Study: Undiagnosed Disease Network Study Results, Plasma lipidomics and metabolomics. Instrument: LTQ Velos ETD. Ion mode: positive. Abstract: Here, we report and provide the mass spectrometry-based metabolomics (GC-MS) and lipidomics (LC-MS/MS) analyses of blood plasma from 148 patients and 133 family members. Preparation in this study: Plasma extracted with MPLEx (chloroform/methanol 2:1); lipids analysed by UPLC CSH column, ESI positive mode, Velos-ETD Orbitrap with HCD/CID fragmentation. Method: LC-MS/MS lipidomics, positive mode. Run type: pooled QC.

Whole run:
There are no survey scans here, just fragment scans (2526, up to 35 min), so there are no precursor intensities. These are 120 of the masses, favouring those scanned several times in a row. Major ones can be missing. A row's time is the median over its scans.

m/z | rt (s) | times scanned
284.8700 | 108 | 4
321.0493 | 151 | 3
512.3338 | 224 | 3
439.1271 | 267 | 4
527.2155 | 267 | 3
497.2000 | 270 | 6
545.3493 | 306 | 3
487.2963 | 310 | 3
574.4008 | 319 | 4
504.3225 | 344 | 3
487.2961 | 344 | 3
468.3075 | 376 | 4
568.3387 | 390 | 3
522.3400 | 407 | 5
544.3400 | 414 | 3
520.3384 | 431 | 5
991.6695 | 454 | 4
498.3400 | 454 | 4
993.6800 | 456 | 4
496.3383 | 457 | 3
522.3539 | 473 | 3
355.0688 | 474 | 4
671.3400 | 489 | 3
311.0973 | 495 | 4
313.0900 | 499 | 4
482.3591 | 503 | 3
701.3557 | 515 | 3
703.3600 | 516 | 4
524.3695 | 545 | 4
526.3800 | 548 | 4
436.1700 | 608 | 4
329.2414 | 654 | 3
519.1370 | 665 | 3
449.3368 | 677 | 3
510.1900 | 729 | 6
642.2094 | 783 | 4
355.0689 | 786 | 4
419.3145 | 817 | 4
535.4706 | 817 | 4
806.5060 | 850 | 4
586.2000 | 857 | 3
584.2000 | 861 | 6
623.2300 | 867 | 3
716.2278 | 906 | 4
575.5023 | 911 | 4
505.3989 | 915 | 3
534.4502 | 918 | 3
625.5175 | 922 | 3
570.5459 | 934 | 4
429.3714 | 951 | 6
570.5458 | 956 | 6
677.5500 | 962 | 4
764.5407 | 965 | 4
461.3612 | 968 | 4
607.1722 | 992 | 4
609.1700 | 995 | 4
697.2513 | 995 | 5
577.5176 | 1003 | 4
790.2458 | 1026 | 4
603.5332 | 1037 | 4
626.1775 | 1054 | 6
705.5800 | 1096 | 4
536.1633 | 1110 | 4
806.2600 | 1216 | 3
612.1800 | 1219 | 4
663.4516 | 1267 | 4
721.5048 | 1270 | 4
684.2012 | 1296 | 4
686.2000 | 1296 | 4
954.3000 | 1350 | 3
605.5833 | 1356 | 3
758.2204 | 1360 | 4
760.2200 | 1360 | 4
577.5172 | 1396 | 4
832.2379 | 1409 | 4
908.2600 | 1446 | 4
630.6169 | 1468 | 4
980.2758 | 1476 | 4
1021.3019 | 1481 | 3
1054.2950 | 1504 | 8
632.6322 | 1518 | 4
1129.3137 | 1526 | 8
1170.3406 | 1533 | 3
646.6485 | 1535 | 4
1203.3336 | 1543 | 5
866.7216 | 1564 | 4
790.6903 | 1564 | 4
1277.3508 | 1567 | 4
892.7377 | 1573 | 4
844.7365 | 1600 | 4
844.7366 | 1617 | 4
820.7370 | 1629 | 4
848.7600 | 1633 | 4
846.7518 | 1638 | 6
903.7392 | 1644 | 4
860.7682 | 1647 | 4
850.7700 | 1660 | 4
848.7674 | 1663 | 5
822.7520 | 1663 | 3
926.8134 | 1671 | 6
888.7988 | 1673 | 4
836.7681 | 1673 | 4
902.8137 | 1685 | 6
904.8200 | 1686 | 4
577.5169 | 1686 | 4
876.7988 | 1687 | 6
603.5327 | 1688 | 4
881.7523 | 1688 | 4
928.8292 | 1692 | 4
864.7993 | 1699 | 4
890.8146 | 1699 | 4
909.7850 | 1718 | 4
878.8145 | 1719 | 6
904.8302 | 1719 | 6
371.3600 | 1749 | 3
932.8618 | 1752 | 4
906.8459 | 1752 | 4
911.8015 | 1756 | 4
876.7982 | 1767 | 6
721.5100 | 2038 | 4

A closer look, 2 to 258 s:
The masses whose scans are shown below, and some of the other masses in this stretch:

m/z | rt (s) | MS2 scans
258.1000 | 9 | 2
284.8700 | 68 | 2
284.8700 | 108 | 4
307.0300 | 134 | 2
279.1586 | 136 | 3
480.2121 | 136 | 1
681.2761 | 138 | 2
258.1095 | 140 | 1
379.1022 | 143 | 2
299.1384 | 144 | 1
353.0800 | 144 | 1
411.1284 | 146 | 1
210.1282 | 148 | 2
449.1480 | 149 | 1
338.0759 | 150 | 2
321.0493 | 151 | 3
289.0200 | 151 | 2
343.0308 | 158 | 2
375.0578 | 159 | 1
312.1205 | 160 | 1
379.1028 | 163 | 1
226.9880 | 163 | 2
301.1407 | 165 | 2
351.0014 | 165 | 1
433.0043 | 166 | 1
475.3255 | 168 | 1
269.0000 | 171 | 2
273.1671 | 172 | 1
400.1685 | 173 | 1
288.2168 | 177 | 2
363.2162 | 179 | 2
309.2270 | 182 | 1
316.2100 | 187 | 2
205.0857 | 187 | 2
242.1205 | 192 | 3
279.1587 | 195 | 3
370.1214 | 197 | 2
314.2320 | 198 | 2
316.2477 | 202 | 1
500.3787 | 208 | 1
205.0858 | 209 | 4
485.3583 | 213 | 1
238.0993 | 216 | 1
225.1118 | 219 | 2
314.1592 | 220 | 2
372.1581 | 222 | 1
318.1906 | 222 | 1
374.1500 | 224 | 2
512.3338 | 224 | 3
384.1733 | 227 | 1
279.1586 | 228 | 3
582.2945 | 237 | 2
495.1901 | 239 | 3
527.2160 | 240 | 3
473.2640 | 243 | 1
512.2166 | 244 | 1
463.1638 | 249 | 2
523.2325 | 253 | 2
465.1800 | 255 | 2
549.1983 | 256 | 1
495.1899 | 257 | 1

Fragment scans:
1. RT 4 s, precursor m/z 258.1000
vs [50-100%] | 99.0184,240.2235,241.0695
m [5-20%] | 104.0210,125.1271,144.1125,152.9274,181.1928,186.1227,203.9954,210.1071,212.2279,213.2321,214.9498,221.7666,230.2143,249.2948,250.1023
Low-mass fragments fit 144.1125 C6H14N3O+, 99.0184 C3H3N2O2+.

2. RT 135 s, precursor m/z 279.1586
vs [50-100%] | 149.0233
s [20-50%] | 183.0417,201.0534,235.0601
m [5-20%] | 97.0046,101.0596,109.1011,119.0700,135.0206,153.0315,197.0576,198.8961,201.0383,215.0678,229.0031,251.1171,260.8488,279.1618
Peaks explained: 149.0233 C8H5O3+, 119.0700 C5H11O3+, 109.1011 C8H13+, 101.0596 C5H9O2+. Ion C16H23O4+, likely [M+H]+ of C16H22O4; structure open.

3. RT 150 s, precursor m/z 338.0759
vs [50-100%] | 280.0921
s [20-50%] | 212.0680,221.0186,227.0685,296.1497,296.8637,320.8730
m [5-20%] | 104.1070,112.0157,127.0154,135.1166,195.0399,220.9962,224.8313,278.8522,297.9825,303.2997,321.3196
Low-mass fragments fit 135.1166 C10H15+, 104.1070 C5H14NO+.

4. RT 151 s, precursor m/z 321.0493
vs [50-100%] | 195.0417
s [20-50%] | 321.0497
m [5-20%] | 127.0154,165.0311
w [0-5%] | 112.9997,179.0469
Ranked ion formulas (unconfirmed): C8H19O9P2+ 0.62; C14H15ClNaO5+ 0.16. If right, neutral C8H18O9P2, [M+H]+.

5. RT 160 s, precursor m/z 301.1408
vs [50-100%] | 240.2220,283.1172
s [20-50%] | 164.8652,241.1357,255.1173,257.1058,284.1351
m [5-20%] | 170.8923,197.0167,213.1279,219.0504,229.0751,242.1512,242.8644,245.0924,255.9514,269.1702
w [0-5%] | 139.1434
Best ion formula, uncertain: C16H22NaO4+. Another ion of the same compound would help confirm this. Some main peaks are unassigned, so the spectrum may be mixed.

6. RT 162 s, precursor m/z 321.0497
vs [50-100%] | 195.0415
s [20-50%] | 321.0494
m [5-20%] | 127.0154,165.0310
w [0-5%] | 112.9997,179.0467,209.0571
Ranked ion formulas (unconfirmed): C8H19O9P2+ 0.21.

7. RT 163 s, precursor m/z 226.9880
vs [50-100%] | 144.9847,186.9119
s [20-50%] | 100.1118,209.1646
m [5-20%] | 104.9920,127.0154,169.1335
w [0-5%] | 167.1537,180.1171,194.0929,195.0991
Likely salt cluster ion: C4H7O5Na4+. This scan alone may not settle the call.

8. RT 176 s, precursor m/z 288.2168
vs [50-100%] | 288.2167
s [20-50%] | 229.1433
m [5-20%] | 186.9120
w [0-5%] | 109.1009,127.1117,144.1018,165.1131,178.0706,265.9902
Neutral losses: C3H9N to 229.1433. Fragments: 229.1433 C12H21O4+, 127.1117 C8H15O+. Best ion formula, uncertain: C15H30NO4+.

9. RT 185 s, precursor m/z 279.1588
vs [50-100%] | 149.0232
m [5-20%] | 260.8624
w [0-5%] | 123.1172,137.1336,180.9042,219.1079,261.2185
Ion C16H23O4+, likely [M+H]+ of C16H22O4; structure open.

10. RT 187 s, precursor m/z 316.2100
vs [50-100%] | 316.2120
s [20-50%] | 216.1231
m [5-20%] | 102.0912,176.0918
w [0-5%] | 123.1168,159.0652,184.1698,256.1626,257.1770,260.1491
Tentatively COC(=O)CCC(=O)OCCN1C(C)(C)CC(O)CC1(C)C (C16H29NO5, [M+H]+).
Structure candidates for C16H29NO5 [M+H]+, most likely first:
- COC(=O)CCC(=O)OCCN1C(C)(C)CC(O)CC1(C)C, p=64%
- C=C(CC(=O)OC)OOCCN1C(C)(C)CC(O)CC1(C)C, p=6%
- COC(=O)CCC(=O)OCCN1C(C)(C)CCC(O)C1(C)C, p=3%
- something else, p=27%

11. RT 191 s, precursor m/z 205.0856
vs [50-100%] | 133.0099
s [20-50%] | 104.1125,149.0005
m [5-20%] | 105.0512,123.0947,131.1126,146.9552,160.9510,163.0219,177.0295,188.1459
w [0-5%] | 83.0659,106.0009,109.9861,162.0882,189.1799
Best ion formula, uncertain: C12H13O3+. This scan alone may not settle the call. Some main peaks are unassigned, so the spectrum may be mixed.

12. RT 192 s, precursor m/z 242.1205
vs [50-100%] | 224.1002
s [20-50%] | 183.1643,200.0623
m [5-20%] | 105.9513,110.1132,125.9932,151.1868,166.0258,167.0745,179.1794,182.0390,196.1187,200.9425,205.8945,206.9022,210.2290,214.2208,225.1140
Best ion formula, uncertain: C12H20NO2S+. This scan alone may not settle the call. Some main peaks are unassigned, so the spectrum may be mixed.

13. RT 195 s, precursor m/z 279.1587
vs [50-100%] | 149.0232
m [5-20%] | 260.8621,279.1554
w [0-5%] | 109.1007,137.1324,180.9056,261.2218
Ion C16H23O4+, likely [M+H]+ of C16H22O4; structure open.

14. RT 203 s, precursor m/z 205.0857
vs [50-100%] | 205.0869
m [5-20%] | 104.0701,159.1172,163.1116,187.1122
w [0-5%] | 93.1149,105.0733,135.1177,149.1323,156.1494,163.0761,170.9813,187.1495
Neutral losses: C2H2O to 163.0761. Best ion formula, uncertain: C12H13O3+. This scan alone may not settle the call.

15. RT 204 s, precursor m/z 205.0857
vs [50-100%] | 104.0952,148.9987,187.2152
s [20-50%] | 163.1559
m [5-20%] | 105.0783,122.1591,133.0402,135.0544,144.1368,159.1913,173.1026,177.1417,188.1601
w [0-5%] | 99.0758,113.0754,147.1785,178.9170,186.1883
Best ion formula, uncertain: C12H13O3+. This scan alone may not settle the call. Some main peaks are unassigned, so the spectrum may be mixed.

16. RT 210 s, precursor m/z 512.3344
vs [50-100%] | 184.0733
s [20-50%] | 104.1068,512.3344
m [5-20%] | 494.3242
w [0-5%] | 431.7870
Tentatively the lipid LPC 16:0;O (C24H50NO8P, [M+H]+).

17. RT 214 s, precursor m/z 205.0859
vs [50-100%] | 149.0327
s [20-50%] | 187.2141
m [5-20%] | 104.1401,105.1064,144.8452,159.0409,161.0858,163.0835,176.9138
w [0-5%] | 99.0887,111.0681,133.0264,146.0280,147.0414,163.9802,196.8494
Best ion formula, uncertain: C12H13O3+. This scan alone may not settle the call. Some main peaks are unassigned, so the spectrum may be mixed.

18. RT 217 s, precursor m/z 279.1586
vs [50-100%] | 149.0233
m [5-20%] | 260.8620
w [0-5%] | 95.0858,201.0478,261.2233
Ion C16H23O4+, likely [M+H]+ of C16H22O4; structure open. Class: Benzene and substituted derivatives.

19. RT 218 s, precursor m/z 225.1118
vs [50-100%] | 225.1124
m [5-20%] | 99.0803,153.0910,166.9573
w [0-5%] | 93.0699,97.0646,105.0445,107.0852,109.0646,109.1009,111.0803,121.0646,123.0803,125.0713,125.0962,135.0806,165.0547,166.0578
Ion C12H17O4+, likely [M+H]+ of C12H16O4; structure open. This scan alone may not settle the call.

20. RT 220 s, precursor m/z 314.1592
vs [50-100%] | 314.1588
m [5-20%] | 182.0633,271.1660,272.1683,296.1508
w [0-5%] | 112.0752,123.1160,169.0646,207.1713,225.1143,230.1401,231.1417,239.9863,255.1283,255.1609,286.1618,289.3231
Composition C15H24NO6+; not identified further. This scan alone may not settle the call.

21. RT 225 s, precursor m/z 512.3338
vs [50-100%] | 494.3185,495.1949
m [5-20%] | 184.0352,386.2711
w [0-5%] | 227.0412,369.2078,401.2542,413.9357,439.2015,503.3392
Composition C24H51NO8P+; not identified further. This scan alone may not settle the call.

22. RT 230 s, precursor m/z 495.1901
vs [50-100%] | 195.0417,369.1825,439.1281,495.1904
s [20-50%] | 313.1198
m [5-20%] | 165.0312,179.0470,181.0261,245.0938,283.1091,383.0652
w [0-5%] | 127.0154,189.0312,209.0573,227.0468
Neutral losses: C4H8 to 439.1281. Ranked ion formulas (unconfirmed): C21H37O9P2+ 0.59. If right, neutral C21H36O9P2, [M+H]+. If C21H37O9P2+: peaks explained: 439.1281 C17H29O9P2+, 369.1825 C19H30O5P+, 313.1198 C15H22O5P+, 283.1091 C14H20O4P+, 195.0417 C6H12O5P+, 181.0261 C5H10O5P+.

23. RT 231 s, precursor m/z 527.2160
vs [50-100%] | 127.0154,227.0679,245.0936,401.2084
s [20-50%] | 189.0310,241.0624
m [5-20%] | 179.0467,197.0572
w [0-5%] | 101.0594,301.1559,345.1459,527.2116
Ion C22H41O10P2+, likely [M+H]+ of C22H40O10P2; structure open.
Structure candidates for C22H40O10P2 [M+H]+, most likely first:
- COP(=O)(OC)OCC(CO)(CO)COP(=O)(OC)Oc1ccc(C(C)(C)C)cc1C(C)(C)C (in silico), p=14%
- something else, p=86%

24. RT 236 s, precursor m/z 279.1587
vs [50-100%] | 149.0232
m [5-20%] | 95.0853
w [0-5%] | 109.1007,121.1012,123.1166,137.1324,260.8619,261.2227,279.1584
Fragments: 149.0232 C8H5O3+, 95.0853 C7H11+. [M+H]+ of C16H22O4; a weak lead is Dibutyl phthalate, CCCCOC(=O)c1ccccc1C(=O)OCCCC or something close to it. Class: Benzene and substituted derivatives.

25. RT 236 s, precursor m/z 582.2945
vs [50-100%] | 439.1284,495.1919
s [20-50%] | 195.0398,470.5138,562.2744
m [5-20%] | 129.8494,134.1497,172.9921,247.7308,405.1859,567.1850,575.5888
Ranked ion formulas (unconfirmed): C35H40N3O5+ 0.10.

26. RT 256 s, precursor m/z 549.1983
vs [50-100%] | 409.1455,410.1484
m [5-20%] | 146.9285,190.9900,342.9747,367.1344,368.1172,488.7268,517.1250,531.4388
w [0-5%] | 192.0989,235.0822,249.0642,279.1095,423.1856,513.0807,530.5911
Best ion formula, uncertain: C22H40NaO10P2+. Another ion of the same compound would help confirm this.

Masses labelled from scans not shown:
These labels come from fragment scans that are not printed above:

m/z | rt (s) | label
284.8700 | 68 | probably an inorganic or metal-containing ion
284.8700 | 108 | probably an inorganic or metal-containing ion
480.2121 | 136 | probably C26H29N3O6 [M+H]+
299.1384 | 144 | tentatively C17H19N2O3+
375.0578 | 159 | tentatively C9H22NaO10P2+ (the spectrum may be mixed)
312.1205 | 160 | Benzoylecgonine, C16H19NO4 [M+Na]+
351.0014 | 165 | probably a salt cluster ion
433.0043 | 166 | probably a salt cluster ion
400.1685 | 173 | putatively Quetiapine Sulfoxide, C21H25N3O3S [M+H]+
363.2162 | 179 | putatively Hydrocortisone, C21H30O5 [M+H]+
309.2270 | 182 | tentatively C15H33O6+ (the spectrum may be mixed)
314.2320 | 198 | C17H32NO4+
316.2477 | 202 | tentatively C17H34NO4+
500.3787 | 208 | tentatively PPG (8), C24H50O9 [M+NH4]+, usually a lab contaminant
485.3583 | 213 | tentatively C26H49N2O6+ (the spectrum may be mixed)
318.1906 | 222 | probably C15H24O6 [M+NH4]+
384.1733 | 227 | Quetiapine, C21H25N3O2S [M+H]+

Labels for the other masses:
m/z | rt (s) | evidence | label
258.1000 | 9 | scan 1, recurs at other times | unknown (perhaps background, or a peak's tail)
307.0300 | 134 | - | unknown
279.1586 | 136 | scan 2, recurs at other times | probably C16H22O4 [M+H]+ (perhaps background, or a peak's tail)
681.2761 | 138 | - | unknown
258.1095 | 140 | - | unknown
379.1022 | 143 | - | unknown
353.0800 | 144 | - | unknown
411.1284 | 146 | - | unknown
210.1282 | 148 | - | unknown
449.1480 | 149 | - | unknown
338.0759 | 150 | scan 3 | unknown
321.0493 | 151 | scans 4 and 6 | unknown
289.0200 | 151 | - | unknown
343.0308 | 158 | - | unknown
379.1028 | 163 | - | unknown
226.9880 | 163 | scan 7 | probably a salt cluster ion
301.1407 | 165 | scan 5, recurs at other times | tentatively C16H22NaO4+ (the spectrum may be mixed) (perhaps background, or a peak's tail)
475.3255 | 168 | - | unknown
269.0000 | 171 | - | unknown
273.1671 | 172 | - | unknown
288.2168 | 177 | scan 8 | tentatively C15H30NO4+
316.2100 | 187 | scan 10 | tentatively COC(=O)CCC(=O)OCCN1C(C)(C)CC(O)CC1(C)C, C16H29NO5 [M+H]+, usually a lab contaminant
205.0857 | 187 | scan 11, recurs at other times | tentatively C12H13O3+ (the spectrum may be mixed) (perhaps background, or a peak's tail)
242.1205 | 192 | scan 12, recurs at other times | tentatively C12H20NO2S+ (the spectrum may be mixed) (perhaps background, or a peak's tail)
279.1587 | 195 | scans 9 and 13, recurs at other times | probably C16H22O4 [M+H]+ (perhaps background, or a peak's tail)
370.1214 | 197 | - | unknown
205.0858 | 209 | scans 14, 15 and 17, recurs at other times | tentatively C12H13O3+ (perhaps background, or a peak's tail)
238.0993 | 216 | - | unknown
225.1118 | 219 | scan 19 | probably C12H16O4 [M+H]+
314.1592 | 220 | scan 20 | probably C15H24NO6+
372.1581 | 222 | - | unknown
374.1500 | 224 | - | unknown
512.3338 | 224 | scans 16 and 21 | tentatively LPC 16:0;O, C24H50NO8P [M+H]+
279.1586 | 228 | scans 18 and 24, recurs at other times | tentatively Dibutyl phthalate or an isomer, C16H22O4 [M+H]+, usually a lab contaminant (perhaps background, or a peak's tail)
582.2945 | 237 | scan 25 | unknown
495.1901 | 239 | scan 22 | unknown
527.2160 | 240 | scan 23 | probably C22H40O10P2 [M+H]+
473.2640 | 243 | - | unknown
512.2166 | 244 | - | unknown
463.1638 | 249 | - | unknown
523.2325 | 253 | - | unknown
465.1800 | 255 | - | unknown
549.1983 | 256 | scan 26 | tentatively C22H40NaO10P2+
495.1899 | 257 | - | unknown